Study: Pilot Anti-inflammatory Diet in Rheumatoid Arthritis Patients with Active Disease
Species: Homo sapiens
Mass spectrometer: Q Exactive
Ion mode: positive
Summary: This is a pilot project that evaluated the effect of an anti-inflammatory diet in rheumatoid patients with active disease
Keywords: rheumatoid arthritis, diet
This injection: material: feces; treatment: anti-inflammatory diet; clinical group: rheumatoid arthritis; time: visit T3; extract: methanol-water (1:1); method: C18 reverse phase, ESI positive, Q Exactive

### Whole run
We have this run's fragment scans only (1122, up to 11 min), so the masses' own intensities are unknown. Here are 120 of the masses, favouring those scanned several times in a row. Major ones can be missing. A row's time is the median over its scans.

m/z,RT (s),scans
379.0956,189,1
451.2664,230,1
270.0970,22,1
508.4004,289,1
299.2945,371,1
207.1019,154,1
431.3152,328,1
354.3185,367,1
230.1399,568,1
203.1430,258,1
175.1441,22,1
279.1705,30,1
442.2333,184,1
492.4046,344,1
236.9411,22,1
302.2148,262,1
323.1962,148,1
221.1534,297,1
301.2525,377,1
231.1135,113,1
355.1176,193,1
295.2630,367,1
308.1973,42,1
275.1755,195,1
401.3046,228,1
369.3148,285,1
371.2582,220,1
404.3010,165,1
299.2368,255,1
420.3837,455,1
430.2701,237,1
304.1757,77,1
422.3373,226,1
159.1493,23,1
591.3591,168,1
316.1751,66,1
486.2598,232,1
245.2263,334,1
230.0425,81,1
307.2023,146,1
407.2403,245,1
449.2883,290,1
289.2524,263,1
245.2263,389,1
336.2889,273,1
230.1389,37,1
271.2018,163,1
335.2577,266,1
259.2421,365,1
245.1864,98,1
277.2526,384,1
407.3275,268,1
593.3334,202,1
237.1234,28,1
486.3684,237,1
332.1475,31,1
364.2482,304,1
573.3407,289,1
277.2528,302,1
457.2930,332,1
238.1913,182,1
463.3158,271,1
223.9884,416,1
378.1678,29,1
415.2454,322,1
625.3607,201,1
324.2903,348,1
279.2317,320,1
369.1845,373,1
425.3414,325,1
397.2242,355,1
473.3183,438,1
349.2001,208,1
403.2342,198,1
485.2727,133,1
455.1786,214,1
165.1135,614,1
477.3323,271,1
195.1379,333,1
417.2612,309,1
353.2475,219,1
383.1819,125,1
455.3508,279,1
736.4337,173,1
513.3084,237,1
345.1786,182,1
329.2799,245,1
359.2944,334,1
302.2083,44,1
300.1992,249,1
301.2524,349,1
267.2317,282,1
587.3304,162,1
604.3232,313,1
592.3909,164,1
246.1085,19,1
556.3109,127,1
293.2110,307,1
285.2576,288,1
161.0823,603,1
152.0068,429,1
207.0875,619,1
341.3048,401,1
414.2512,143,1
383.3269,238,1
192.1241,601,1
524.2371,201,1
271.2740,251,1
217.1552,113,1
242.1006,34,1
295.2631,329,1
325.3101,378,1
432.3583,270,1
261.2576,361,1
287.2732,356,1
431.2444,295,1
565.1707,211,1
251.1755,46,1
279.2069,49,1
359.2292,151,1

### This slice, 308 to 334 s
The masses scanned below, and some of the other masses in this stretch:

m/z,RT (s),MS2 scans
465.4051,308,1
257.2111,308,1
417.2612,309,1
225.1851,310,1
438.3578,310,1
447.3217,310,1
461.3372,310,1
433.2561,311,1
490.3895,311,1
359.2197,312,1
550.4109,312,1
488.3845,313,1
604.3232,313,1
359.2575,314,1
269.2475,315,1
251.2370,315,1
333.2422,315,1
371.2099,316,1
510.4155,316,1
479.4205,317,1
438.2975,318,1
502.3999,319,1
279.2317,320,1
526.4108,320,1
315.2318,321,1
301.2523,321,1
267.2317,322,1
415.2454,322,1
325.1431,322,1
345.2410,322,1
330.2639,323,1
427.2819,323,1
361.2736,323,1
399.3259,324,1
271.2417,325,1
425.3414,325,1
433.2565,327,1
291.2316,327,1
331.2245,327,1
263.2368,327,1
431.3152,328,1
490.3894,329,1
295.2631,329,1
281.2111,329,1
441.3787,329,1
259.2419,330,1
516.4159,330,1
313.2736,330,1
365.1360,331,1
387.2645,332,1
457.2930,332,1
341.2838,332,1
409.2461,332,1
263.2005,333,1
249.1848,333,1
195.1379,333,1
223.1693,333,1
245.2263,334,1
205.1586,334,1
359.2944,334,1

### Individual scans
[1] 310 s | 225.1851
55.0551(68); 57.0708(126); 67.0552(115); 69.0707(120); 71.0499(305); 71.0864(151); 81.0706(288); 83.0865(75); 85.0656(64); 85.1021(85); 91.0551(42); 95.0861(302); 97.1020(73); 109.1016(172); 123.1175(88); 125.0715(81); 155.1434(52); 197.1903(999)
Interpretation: The ion is C14H25O2+. Confidence 1.00. Likely class: Fatty Acyls.
Peak formulas, by exact mass:
  m/z 55.0551 C4H7+ (loss of C10H18O2)
  m/z 57.0708 C4H9+ (loss of C10H16O2)
  m/z 67.0552 C5H7+ (loss of C9H18O2)
  m/z 69.0707 C5H9+ (loss of C9H16O2)
  m/z 71.0499 C4H7O+ (loss of C10H18O)
  m/z 71.0864 C5H11+ (loss of C9H14O2)
  m/z 81.0706 C6H9+ (loss of C8H16O2)
  m/z 83.0865 C6H11+ (loss of C8H14O2)
  m/z 85.0656 C5H9O+ (loss of C9H16O)
  m/z 85.1021 C6H13+ (loss of C8H12O2)
  m/z 91.0551 C7H7+
  m/z 95.0861 C7H11+ (loss of C7H14O2)
  m/z 97.1020 C7H13+ (loss of C7H12O2)
  m/z 109.1016 C8H13+ (loss of C6H12O2)
  m/z 123.1175 C9H15+ (loss of C5H10O2)
  m/z 155.1434 C10H19O+ (loss of C4H6O)
  m/z 197.1903 C13H25O+ (loss of CO)

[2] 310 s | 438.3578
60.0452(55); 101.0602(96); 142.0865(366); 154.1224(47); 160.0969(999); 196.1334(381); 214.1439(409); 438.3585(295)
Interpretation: Tentative composition C26H48NO4+. Confidence 0.77.
Peak formulas, by exact mass:
  m/z 60.0452 C2H6NO+
  m/z 101.0602 C5H9O2+
  m/z 142.0865 C7H12NO2+
  m/z 154.1224 C9H16NO+
  m/z 160.0969 C7H14NO3+
  m/z 196.1334 C11H18NO2+
  m/z 214.1439 C11H20NO3+
  m/z 438.3585 precursor

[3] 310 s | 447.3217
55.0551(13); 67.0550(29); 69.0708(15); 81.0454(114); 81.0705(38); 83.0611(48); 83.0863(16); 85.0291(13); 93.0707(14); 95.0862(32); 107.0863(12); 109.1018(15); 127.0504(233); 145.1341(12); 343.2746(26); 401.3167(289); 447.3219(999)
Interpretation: The ion is C26H43N2O4+. Confidence 0.96.
Peak formulas, by exact mass:
  m/z 55.0551 C4H7+
  m/z 67.0550 C5H7+
  m/z 69.0708 C5H9+
  m/z 81.0454 C4H5N2+
  m/z 81.0705 C6H9+
  m/z 83.0611 C4H7N2+
  m/z 83.0863 C6H11+
  m/z 85.0291 C4H5O2+
  m/z 93.0707 C7H9+
  m/z 95.0862 C7H11+
  m/z 107.0863 C8H11+
  m/z 109.1018 C8H13+
  m/z 127.0504 C5H7N2O2+
  m/z 145.1341 C7H17N2O+
  m/z 343.2746 C22H35N2O+ (loss of C4H8O3)
  m/z 401.3167 C25H41N2O2+ (loss of CH2O2)
  m/z 447.3219 precursor

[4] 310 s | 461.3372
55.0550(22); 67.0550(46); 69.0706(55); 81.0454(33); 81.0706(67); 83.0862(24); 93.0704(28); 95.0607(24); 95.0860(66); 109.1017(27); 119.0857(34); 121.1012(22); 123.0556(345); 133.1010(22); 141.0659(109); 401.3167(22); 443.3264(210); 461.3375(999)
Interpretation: The ion is C27H45N2O4+. Confidence 0.98.
Peak formulas, by exact mass:
  m/z 55.0550 C4H7+
  m/z 67.0550 C5H7+
  m/z 69.0706 C5H9+
  m/z 81.0454 C4H5N2+
  m/z 81.0706 C6H9+
  m/z 83.0862 C6H11+
  m/z 93.0704 C7H9+
  m/z 95.0607 C5H7N2+
  m/z 95.0860 C7H11+
  m/z 109.1017 C8H13+
  m/z 119.0857 C9H11+
  m/z 121.1012 C9H13+
  m/z 123.0556 C6H7N2O+
  m/z 133.1010 C10H13+
  m/z 141.0659 C6H9N2O2+
  m/z 401.3167 C25H41N2O2+ (loss of C2H4O2)
  m/z 443.3264 C27H43N2O3+ (loss of H2O)
  m/z 461.3375 precursor

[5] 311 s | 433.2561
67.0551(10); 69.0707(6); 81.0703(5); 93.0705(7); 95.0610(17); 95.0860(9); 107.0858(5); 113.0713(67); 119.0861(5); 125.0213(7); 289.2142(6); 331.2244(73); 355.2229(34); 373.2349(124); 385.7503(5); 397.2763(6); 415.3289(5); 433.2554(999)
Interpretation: C23H38NaO6+; most likely C23H38O6 as [M+Na]+. No structure assigned. Confidence 0.94.
Peak formulas, by exact mass:
  m/z 67.0551 C5H7+
  m/z 69.0707 C5H9+
  m/z 81.0703 C6H9+
  m/z 93.0705 C7H9+
  m/z 95.0860 C7H11+
  m/z 107.0858 C8H11+
  m/z 119.0861 C9H11+
  m/z 125.0213 C4H6NaO3+
  m/z 289.2142 C17H30NaO2+ (loss of C6H8O4)
  m/z 331.2244 C19H32NaO3+ (loss of C4H6O3)
  m/z 373.2349 C21H34NaO4+ (loss of C2H4O2)
  m/z 433.2554 precursor

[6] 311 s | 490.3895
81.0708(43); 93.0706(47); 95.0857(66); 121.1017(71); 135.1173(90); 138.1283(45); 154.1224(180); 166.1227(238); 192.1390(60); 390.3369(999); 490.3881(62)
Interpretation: The ion is C30H52NO4+. Confidence 0.92.
Peak formulas, by exact mass:
  m/z 81.0708 C6H9+
  m/z 93.0706 C7H9+
  m/z 95.0857 C7H11+
  m/z 121.1017 C9H13+
  m/z 135.1173 C10H15+
  m/z 138.1283 C9H16N+
  m/z 154.1224 C9H16NO+
  m/z 166.1227 C10H16NO+
  m/z 192.1390 C12H18NO+
  m/z 390.3369 C25H44NO2+ (loss of C5H8O2)
  m/z 490.3881 precursor

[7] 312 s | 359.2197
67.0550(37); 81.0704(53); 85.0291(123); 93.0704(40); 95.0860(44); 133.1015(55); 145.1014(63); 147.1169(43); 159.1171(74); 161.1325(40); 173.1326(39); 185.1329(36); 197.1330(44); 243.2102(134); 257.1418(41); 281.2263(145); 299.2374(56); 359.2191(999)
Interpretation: Tentative composition C20H32NaO4+. This ion alone may not settle the call. Confidence 0.74.
Peak formulas, by exact mass:
  m/z 67.0550 C5H7+
  m/z 81.0704 C6H9+
  m/z 85.0291 C4H5O2+
  m/z 93.0704 C7H9+
  m/z 95.0860 C7H11+
  m/z 133.1015 C10H13+
  m/z 145.1014 C11H13+
  m/z 147.1169 C11H15+
  m/z 159.1171 C12H15+
  m/z 161.1325 C12H17+ (loss of C8H15NaO4)
  m/z 173.1326 C13H17+ (loss of C7H15NaO4)
  m/z 185.1329 C14H17+
  m/z 197.1330 C15H17+
  m/z 243.2102 C18H27+ (loss of C2H5NaO4)
  m/z 359.2191 precursor

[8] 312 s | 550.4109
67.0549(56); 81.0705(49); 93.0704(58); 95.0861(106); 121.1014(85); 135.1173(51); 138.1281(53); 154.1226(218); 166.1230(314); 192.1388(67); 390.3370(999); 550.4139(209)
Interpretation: The ion is C32H56NO6+. Confidence 0.94.
Peak formulas, by exact mass:
  m/z 67.0549 C5H7+
  m/z 81.0705 C6H9+
  m/z 93.0704 C7H9+
  m/z 95.0861 C7H11+
  m/z 121.1014 C9H13+
  m/z 135.1173 C10H15+
  m/z 138.1281 C9H16N+
  m/z 154.1226 C9H16NO+
  m/z 166.1230 C10H16NO+
  m/z 192.1388 C12H18NO+
  m/z 390.3370 C25H44NO2+ (loss of C7H12O4)
  m/z 550.4139 precursor

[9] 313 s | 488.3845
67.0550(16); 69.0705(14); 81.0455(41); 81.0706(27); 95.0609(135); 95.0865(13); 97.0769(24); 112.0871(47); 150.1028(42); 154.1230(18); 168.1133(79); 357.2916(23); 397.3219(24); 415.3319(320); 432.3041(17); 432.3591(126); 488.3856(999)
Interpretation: Tentative composition C29H50N3O3+. Confidence 0.70.
Peak formulas, by exact mass:
  m/z 67.0550 C5H7+
  m/z 69.0705 C5H9+
  m/z 81.0455 C4H5N2+
  m/z 81.0706 C6H9+
  m/z 95.0609 C5H7N2+
  m/z 95.0865 C7H11+
  m/z 97.0769 C5H9N2+
  m/z 112.0871 C5H10N3+
  m/z 150.1028 C8H12N3+
  m/z 154.1230 C9H16NO+
  m/z 168.1133 C8H14N3O+
  m/z 357.2916 C23H37N2O+ (loss of C6H13NO2)
  m/z 397.3219 C26H41N2O+ (loss of C3H9NO2)
  m/z 415.3319 C26H43N2O2+ (loss of C3H7NO)
  m/z 432.3591 C26H46N3O2+ (loss of C3H4O)
  m/z 488.3856 precursor

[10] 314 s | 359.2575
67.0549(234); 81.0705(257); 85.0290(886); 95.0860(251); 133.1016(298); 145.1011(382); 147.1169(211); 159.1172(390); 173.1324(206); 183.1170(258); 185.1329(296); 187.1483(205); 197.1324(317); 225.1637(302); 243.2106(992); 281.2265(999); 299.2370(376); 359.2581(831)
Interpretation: The ion is C23H35O3+. Confidence 1.00.
Peak formulas, by exact mass:
  m/z 67.0549 C5H7+
  m/z 81.0705 C6H9+
  m/z 85.0290 C4H5O2+
  m/z 95.0860 C7H11+
  m/z 133.1016 C10H13+
  m/z 145.1011 C11H13+
  m/z 147.1169 C11H15+
  m/z 159.1172 C12H15+
  m/z 173.1324 C13H17+ (loss of C10H18O3)
  m/z 183.1170 C14H15+ (loss of C9H20O3)
  m/z 185.1329 C14H17+ (loss of C9H18O3)
  m/z 187.1483 C14H19+ (loss of C9H16O3)
  m/z 197.1324 C15H17+ (loss of C8H18O3)
  m/z 225.1637 C17H21+ (loss of C6H14O3)
  m/z 243.2106 C18H27+ (loss of C5H8O3)
  m/z 281.2265 C21H29+ (loss of C2H6O3)
  m/z 299.2370 C21H31O+ (loss of C2H4O2)
  m/z 359.2581 precursor

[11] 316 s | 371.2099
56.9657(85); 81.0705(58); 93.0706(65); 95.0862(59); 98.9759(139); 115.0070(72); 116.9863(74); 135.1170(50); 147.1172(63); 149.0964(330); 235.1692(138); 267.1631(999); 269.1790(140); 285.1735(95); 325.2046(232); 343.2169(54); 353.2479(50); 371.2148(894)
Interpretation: Neutral losses: CH2O2 to 325.2046. Low-mass fragments fit 149.0964 C10H13O+, 147.1172 C11H15+, 95.0862 C7H11+, 93.0706 C7H9+, 81.0705 C6H9+.

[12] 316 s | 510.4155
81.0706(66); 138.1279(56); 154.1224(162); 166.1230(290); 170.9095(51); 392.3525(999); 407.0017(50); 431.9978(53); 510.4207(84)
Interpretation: The ion is C30H56NO5+. Confidence 0.91.
Peak formulas, by exact mass:
  m/z 81.0706 C6H9+
  m/z 138.1279 C9H16N+
  m/z 154.1224 C9H16NO+
  m/z 166.1230 C10H16NO+
  m/z 392.3525 C25H46NO2+ (loss of C5H10O3)
  m/z 510.4207 precursor

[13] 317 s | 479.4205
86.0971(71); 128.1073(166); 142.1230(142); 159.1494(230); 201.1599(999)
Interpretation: Tentative composition C29H55N2O3+. Confidence 0.72.
Peak formulas, by exact mass:
  m/z 86.0971 C5H12N+
  m/z 128.1073 C7H14NO+
  m/z 142.1230 C8H16NO+
  m/z 159.1494 C8H19N2O+
  m/z 201.1599 C10H21N2O2+

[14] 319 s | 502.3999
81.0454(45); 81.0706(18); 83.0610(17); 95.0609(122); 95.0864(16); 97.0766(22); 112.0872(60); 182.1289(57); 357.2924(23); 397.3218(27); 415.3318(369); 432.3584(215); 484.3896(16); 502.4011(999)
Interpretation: The ion is C30H52N3O3+. Confidence 0.96.
Peak formulas, by exact mass:
  m/z 81.0454 C4H5N2+
  m/z 81.0706 C6H9+
  m/z 83.0610 C4H7N2+
  m/z 95.0609 C5H7N2+
  m/z 95.0864 C7H11+
  m/z 97.0766 C5H9N2+
  m/z 112.0872 C5H10N3+
  m/z 182.1289 C9H16N3O+
  m/z 357.2924 C23H37N2O+ (loss of C7H15NO2)
  m/z 397.3218 C26H41N2O+ (loss of C4H11NO2)
  m/z 415.3318 C26H43N2O2+ (loss of C4H9NO)
  m/z 432.3584 C26H46N3O2+ (loss of C4H6O)
  m/z 484.3896 C30H50N3O2+ (loss of H2O)
  m/z 502.4011 precursor

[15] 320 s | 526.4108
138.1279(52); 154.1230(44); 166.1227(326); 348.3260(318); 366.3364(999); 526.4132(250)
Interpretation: Tentative composition C30H56NO6+. Confidence 0.51.
Peak formulas, by exact mass:
  m/z 138.1279 C9H16N+
  m/z 154.1230 C9H16NO+
  m/z 166.1227 C10H16NO+
  m/z 348.3260 C23H42NO+ (loss of C7H14O5)
  m/z 366.3364 C23H44NO2+ (loss of C7H12O4)
  m/z 526.4132 precursor

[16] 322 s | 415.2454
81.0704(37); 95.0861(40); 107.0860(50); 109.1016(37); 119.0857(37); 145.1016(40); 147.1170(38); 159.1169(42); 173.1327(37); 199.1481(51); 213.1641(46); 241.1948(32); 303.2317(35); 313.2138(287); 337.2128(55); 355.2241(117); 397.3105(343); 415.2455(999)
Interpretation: C23H36NaO5+; most likely C23H36O5 as [M+Na]+. No structure assigned. Confidence 0.74.
Peak formulas, by exact mass:
  m/z 81.0704 C6H9+
  m/z 95.0861 C7H11+
  m/z 107.0860 C8H11+
  m/z 109.1016 C8H13+
  m/z 119.0857 C9H11+
  m/z 145.1016 C11H13+
  m/z 147.1170 C11H15+
  m/z 159.1169 C12H15+
  m/z 173.1327 C13H17+
  m/z 199.1481 C15H19+
  m/z 213.1641 C16H21+
  m/z 241.1948 C18H25+ (loss of C5H11NaO5)
  m/z 303.2317 C20H31O2+ (loss of C3H5NaO3)
  m/z 313.2138 C19H30NaO2+ (loss of C4H6O3)
  m/z 355.2241 C21H32NaO3+ (loss of C2H4O2)
  m/z 415.2455 precursor

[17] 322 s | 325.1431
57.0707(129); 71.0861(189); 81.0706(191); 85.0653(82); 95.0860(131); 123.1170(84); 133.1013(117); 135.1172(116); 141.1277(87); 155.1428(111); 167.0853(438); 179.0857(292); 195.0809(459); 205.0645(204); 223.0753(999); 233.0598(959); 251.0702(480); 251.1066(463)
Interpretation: C20H21O4+; most likely C20H20O4 as [M+H]+. No structure assigned. Confidence 0.86.
Peak formulas, by exact mass:
  m/z 57.0707 C4H9+
  m/z 71.0861 C5H11+
  m/z 81.0706 C6H9+
  m/z 85.0653 C5H9O+
  m/z 95.0860 C7H11+
  m/z 123.1170 C9H15+
  m/z 133.1013 C10H13+ (loss of C10H8O4)
  m/z 135.1172 C10H15+ (loss of C10H6O4)
  m/z 167.0853 C13H11+ (loss of C7H10O4)
  m/z 179.0857 C14H11+ (loss of C6H10O4)
  m/z 195.0809 C14H11O+ (loss of C6H10O3)
  m/z 205.0645 C15H9O+ (loss of C5H12O3)
  m/z 223.0753 C15H11O2+ (loss of C5H10O2)
  m/z 251.0702 C16H11O3+ (loss of C4H10O)
  m/z 251.1066 C17H15O2+ (loss of C3H6O2)

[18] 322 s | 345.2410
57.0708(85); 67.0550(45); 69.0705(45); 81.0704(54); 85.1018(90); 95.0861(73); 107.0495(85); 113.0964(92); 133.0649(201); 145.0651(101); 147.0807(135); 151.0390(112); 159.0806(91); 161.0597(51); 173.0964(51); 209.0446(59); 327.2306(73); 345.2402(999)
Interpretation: Neutral losses: H2O to 327.2306. Ranked ion formulas (unconfirmed): C22H33O3+, score 0.64; C20H34NaO3+, score 0.35. If C22H33O3+: fragments: 173.0964 C12H13O+, 161.0597 C10H9O2+, 159.0806 C11H11O+, 151.0390 C8H7O3+, 147.0807 C10H11O+, 145.0651 C10H9O+, 133.0649 C9H9O+, 113.0964 C7H13O+, 107.0495 C7H7O+, 95.0861 C7H11+, 85.1018 C6H13+, 81.0704 C6H9+, 69.0705 C5H9+, 67.0550 C5H7+, 57.0708 C4H9+.

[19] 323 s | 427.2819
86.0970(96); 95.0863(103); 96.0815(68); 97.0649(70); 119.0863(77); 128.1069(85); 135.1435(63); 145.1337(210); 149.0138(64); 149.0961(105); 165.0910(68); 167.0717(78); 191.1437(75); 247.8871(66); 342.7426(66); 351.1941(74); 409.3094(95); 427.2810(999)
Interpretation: Low-mass fragments fit 145.1337 C7H17N2O+, 119.0863 C9H11+, 97.0649 C6H9O+, 96.0815 C6H10N+, 95.0863 C7H11+, 86.0970 C5H12N+. Often a marker: 86.0970 (leucine or isoleucine immonium); isomers are possible.

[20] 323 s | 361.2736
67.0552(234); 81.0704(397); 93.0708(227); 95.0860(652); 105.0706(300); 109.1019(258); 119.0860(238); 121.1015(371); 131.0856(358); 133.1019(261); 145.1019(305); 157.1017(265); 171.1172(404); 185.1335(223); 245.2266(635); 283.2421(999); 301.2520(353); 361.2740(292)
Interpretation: The ion is C23H37O3+. Confidence 1.00.
Peak formulas, by exact mass:
  m/z 67.0552 C5H7+
  m/z 81.0704 C6H9+
  m/z 93.0708 C7H9+
  m/z 95.0860 C7H11+
  m/z 105.0706 C8H9+
  m/z 109.1019 C8H13+
  m/z 119.0860 C9H11+
  m/z 121.1015 C9H13+
  m/z 131.0856 C10H11+
  m/z 133.1019 C10H13+
  m/z 145.1019 C11H13+
  m/z 157.1017 C12H13+
  m/z 171.1172 C13H15+ (loss of C10H22O3)
  m/z 185.1335 C14H17+ (loss of C9H20O3)
  m/z 245.2266 C18H29+ (loss of C5H8O3)
  m/z 283.2421 C21H31+ (loss of C2H6O3)
  m/z 361.2740 precursor

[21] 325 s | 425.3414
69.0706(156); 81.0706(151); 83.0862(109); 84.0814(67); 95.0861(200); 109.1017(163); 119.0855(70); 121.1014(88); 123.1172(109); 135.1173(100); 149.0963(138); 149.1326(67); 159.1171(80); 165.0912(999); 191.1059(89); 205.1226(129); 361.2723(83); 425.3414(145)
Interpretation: Tentatively alpha-Tocotrienol, CC(C)=CCCC(C)=CCCC(C)=CCCC1(C)CCc2c(C)c(O)c(C)c(C)c2O1 (C29H44O2, [M+H]+). Confidence 0.64. Likely class: Prenol lipids.
Candidates for C29H44O2 [M+H]+, with the chance of each:
  alpha-Tocotrienol, CC(C)=CCCC(C)=CCCC(C)=CCCC1(C)CCc2c(C)c(O)c(C)c(C)c2O1 0.64
  C=CC(=C(C)CCC=C(C)CCCC(C)C)C1(C)CCc2c(C)c(O)c(C)c(C)c2O1 0.03
  not listed 0.33
Peak formulas, by exact mass:
  m/z 69.0706 C5H9+
  m/z 81.0706 C6H9+
  m/z 83.0862 C6H11+
  m/z 95.0861 C7H11+
  m/z 109.1017 C8H13+
  m/z 119.0855 C9H11+
  m/z 121.1014 C9H13+
  m/z 123.1172 C9H15+
  m/z 135.1173 C10H15+
  m/z 149.0963 C10H13O+
  m/z 149.1326 C11H17+
  m/z 159.1171 C12H15+
  m/z 165.0912 C10H13O2+
  m/z 205.1226 C13H17O2+
  m/z 425.3414 precursor

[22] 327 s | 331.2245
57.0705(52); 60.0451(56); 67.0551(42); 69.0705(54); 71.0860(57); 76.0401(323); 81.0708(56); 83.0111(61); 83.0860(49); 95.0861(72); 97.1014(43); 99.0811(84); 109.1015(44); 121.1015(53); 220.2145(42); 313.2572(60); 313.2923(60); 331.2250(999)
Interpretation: The ion is C19H32NaO3+. This ion alone may not settle the call.

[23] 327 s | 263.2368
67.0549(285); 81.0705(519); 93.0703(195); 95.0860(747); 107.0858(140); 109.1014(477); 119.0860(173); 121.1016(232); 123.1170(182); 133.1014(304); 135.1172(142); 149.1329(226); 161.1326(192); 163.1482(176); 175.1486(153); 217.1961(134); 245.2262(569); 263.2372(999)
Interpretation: The ion is C18H31O+. Confidence 1.00. Likely class: Fatty Acyls.
Peak formulas, by exact mass:
  m/z 67.0549 C5H7+ (loss of C13H24O)
  m/z 81.0705 C6H9+ (loss of C12H22O)
  m/z 93.0703 C7H9+ (loss of C11H22O)
  m/z 95.0860 C7H11+ (loss of C11H20O)
  m/z 107.0858 C8H11+ (loss of C10H20O)
  m/z 109.1014 C8H13+ (loss of C10H18O)
  m/z 119.0860 C9H11+ (loss of C9H20O)
  m/z 121.1016 C9H13+ (loss of C9H18O)
  m/z 123.1170 C9H15+ (loss of C9H16O)
  m/z 133.1014 C10H13+ (loss of C8H18O)
  m/z 135.1172 C10H15+ (loss of C8H16O)
  m/z 149.1329 C11H17+ (loss of C7H14O)
  m/z 161.1326 C12H17+ (loss of C6H14O)
  m/z 163.1482 C12H19+ (loss of C6H12O)
  m/z 175.1486 C13H19+ (loss of C5H12O)
  m/z 217.1961 C16H25+ (loss of C2H6O)
  m/z 245.2262 C18H29+ (loss of H2O)
  m/z 263.2372 precursor

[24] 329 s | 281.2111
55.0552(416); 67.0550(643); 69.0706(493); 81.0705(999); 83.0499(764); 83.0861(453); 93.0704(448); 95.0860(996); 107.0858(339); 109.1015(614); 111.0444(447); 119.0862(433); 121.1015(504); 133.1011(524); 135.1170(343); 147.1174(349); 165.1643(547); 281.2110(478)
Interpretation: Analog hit: FA 18:3;O | [M+H]+ | delta -14.0157 | -CH2. So [M+H]+ of C17H28O3. The formula is firmer than the structure.
Peak formulas, by exact mass:
  m/z 55.0552 C4H7+
  m/z 67.0550 C5H7+
  m/z 69.0706 C5H9+
  m/z 81.0705 C6H9+
  m/z 83.0499 C5H7O+ (loss of C12H22O2)
  m/z 83.0861 C6H11+ (loss of C11H18O3)
  m/z 93.0704 C7H9+ (loss of C10H20O3)
  m/z 95.0860 C7H11+ (loss of C10H18O3)
  m/z 107.0858 C8H11+ (loss of C9H18O3)
  m/z 109.1015 C8H13+ (loss of C9H16O3)
  m/z 119.0862 C9H11+ (loss of C8H18O3)
  m/z 121.1015 C9H13+ (loss of C8H16O3)
  m/z 133.1011 C10H13+ (loss of C7H16O3)
  m/z 135.1170 C10H15+ (loss of C7H14O3)
  m/z 147.1174 C11H15+ (loss of C6H14O3)
  m/z 281.2110 precursor

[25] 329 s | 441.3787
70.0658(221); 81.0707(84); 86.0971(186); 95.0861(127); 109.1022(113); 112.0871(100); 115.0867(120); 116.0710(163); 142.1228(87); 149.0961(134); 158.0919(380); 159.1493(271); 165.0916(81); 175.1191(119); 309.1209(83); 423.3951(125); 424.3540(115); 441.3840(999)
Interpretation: Neutral losses: NH3 to 424.3540. Low-mass fragments fit 159.1493 C8H19N2O+, 142.1228 C8H16NO+, 116.0710 C5H10NO2+, 115.0867 C5H11N2O+, 112.0871 C5H10N3+, 95.0861 C7H11+, 86.0971 C5H12N+, 81.0707 C6H9+, 70.0658 C4H8N+. Often a marker: 86.0971 (leucine or isoleucine immonium), 70.0658 (proline immonium); isomers are possible.

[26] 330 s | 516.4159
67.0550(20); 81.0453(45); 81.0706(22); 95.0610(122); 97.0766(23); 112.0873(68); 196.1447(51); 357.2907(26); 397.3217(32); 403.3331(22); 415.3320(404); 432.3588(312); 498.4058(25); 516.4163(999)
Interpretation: C31H54N3O3+; most likely C31H53N3O3 as [M+H]+. No structure assigned. Confidence 0.70.
Peak formulas, by exact mass:
  m/z 67.0550 C5H7+
  m/z 81.0453 C4H5N2+
  m/z 81.0706 C6H9+
  m/z 95.0610 C5H7N2+
  m/z 97.0766 C5H9N2+
  m/z 112.0873 C5H10N3+
  m/z 196.1447 C10H18N3O+
  m/z 357.2907 C23H37N2O+ (loss of C8H17NO2)
  m/z 397.3217 C26H41N2O+ (loss of C5H13NO2)
  m/z 403.3331 C25H43N2O2+ (loss of C6H11NO)
  m/z 415.3320 C26H43N2O2+ (loss of C5H11NO)
  m/z 432.3588 C26H46N3O2+ (loss of C5H8O)
  m/z 498.4058 C31H52N3O2+ (loss of H2O)
  m/z 516.4163 precursor

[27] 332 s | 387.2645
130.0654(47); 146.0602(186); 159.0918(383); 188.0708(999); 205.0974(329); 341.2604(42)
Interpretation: N-Lauroyl Tryptophan, C23H34N2O3, [M+H]+, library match (level 2). SMILES CCCCCCCCCCCC(=O)NC(Cc1c[nH]c2ccccc12)C(=O)O The spectrum does not place double bonds or branches. (Organic acids and derivatives > Carboxylic acids and derivatives).
Peak formulas, by exact mass:
  m/z 130.0654 C9H8N+
  m/z 146.0602 C9H8NO+
  m/z 159.0918 C10H11N2+
  m/z 188.0708 C11H10NO2+ (loss of C12H25NO)
  m/z 205.0974 C11H13N2O2+ (loss of C12H22O)
  m/z 341.2604 C22H33N2O+ (loss of CH2O2)

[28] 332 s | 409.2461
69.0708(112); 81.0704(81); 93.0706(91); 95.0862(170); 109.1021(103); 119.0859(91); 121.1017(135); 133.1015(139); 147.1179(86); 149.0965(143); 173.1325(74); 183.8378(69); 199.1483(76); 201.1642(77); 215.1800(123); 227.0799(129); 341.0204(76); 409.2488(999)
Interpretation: Appears at about the same time as scan 27, and together they fit one molecule, C23H34N2O3, as [M+H]+ there and [M+Na]+ here. Without that clue: Tentatively 4-amino-2-(hexadecanoylamino)-4-oxobutanoic acid, CCCCCCCCCCCCCCCC(=O)NC(CC(N)=O)C(=O)O or a related isomer (C20H38N2O4, [M+K]+). This ion alone may not settle the call. Confidence 0.57.
Peak formulas, by exact mass:
  m/z 69.0708 C5H9+
  m/z 81.0704 C6H9+
  m/z 93.0706 C7H9+
  m/z 95.0862 C7H11+
  m/z 109.1021 C8H13+
  m/z 119.0859 C9H11+
  m/z 121.1017 C9H13+
  m/z 133.1015 C10H13+
  m/z 147.1179 C11H15+
  m/z 149.0965 C10H13O+
  m/z 173.1325 C13H17+
  m/z 199.1483 C15H19+
  m/z 201.1642 C15H21+
  m/z 215.1800 C16H23+
  m/z 227.0799 C8H16KN2O3+ (loss of C12H22O)
  m/z 409.2488 precursor

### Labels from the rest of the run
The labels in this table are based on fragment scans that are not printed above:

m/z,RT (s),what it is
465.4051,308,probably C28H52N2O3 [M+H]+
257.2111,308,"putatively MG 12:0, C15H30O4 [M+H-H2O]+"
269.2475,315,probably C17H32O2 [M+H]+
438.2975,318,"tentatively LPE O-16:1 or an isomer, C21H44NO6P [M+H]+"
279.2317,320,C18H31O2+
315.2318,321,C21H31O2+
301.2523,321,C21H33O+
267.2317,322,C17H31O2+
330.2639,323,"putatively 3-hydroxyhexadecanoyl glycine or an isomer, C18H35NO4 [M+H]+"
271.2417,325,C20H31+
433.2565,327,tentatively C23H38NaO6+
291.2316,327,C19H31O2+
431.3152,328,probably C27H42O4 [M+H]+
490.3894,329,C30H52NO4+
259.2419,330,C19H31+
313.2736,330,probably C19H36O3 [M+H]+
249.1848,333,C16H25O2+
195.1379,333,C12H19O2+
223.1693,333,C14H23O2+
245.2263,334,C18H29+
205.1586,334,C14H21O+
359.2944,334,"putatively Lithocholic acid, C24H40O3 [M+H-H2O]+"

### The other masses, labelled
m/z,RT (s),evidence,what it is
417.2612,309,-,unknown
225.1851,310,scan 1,C14H25O2+
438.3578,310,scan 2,tentatively C26H48NO4+
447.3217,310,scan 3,C26H43N2O4+
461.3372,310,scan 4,C27H45N2O4+
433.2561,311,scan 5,probably C23H38O6 [M+Na]+
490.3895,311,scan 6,C30H52NO4+
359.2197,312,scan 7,tentatively C20H32NaO4+
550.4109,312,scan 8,C32H56NO6+
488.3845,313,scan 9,tentatively C29H50N3O3+
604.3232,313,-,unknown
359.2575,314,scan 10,C23H35O3+
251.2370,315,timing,probably [M+H-H2O]+ of the molecule that gives 269.2475 (C17H32O2)
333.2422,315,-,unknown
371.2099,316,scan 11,unknown
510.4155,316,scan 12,C30H56NO5+
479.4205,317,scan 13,tentatively C29H55N2O3+
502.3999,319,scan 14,C30H52N3O3+
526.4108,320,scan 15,tentatively C30H56NO6+
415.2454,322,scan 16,probably C23H36O5 [M+Na]+
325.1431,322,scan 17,probably C20H20O4 [M+H]+
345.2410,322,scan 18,unknown
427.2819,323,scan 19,unknown
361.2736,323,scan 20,C23H37O3+
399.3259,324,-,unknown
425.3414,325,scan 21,"tentatively alpha-Tocotrienol, C29H44O2 [M+H]+"
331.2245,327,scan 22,probably C19H32NaO3+
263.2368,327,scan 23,C18H31O+
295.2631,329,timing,probably [M+H-H2O]+ of the molecule that gives 313.2736 (C19H36O3)
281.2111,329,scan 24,probably C17H28O3 [M+H]+
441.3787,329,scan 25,unknown
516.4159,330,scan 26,probably C31H53N3O3 [M+H]+
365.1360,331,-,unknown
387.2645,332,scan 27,"putatively N-Lauroyl Tryptophan or an isomer, C23H34N2O3 [M+H]+"
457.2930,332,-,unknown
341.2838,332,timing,probably [M+H-2H2O]+ of the molecule that gives 359.2944 (putatively Lithocholic acid)
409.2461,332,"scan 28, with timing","tentatively 4-amino-2-(hexadecanoylamino)-4-oxobutanoic acid or an isomer, C20H38N2O4 [M+K]+, though it may just be [M+Na]+ of the molecule that gives 387.2645 (putatively N-Lauroyl Tryptophan or an isomer)"
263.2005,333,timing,probably [M+H-H2O]+ of the molecule that gives 281.2111 (C17H28O3)

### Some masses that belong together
- At 315 s, 2 masses probably come from one molecule, C17H32O2: 269.2475 [M+H]+ and 251.2370 [M+H-H2O]+.
- At 329 s, 2 masses probably come from one molecule, C17H28O3: 281.2111 [M+H]+ and 263.2005 [M+H-H2O]+.
- At 330 s, 2 masses probably come from one molecule, C19H36O3: 313.2736 [M+H]+ and 295.2631 [M+H-H2O]+.
- At 334 s, 2 masses probably come from one molecule, putatively Lithocholic acid (C24H40O3): 359.2944 [M+H-H2O]+ and 341.2838 [M+H-2H2O]+.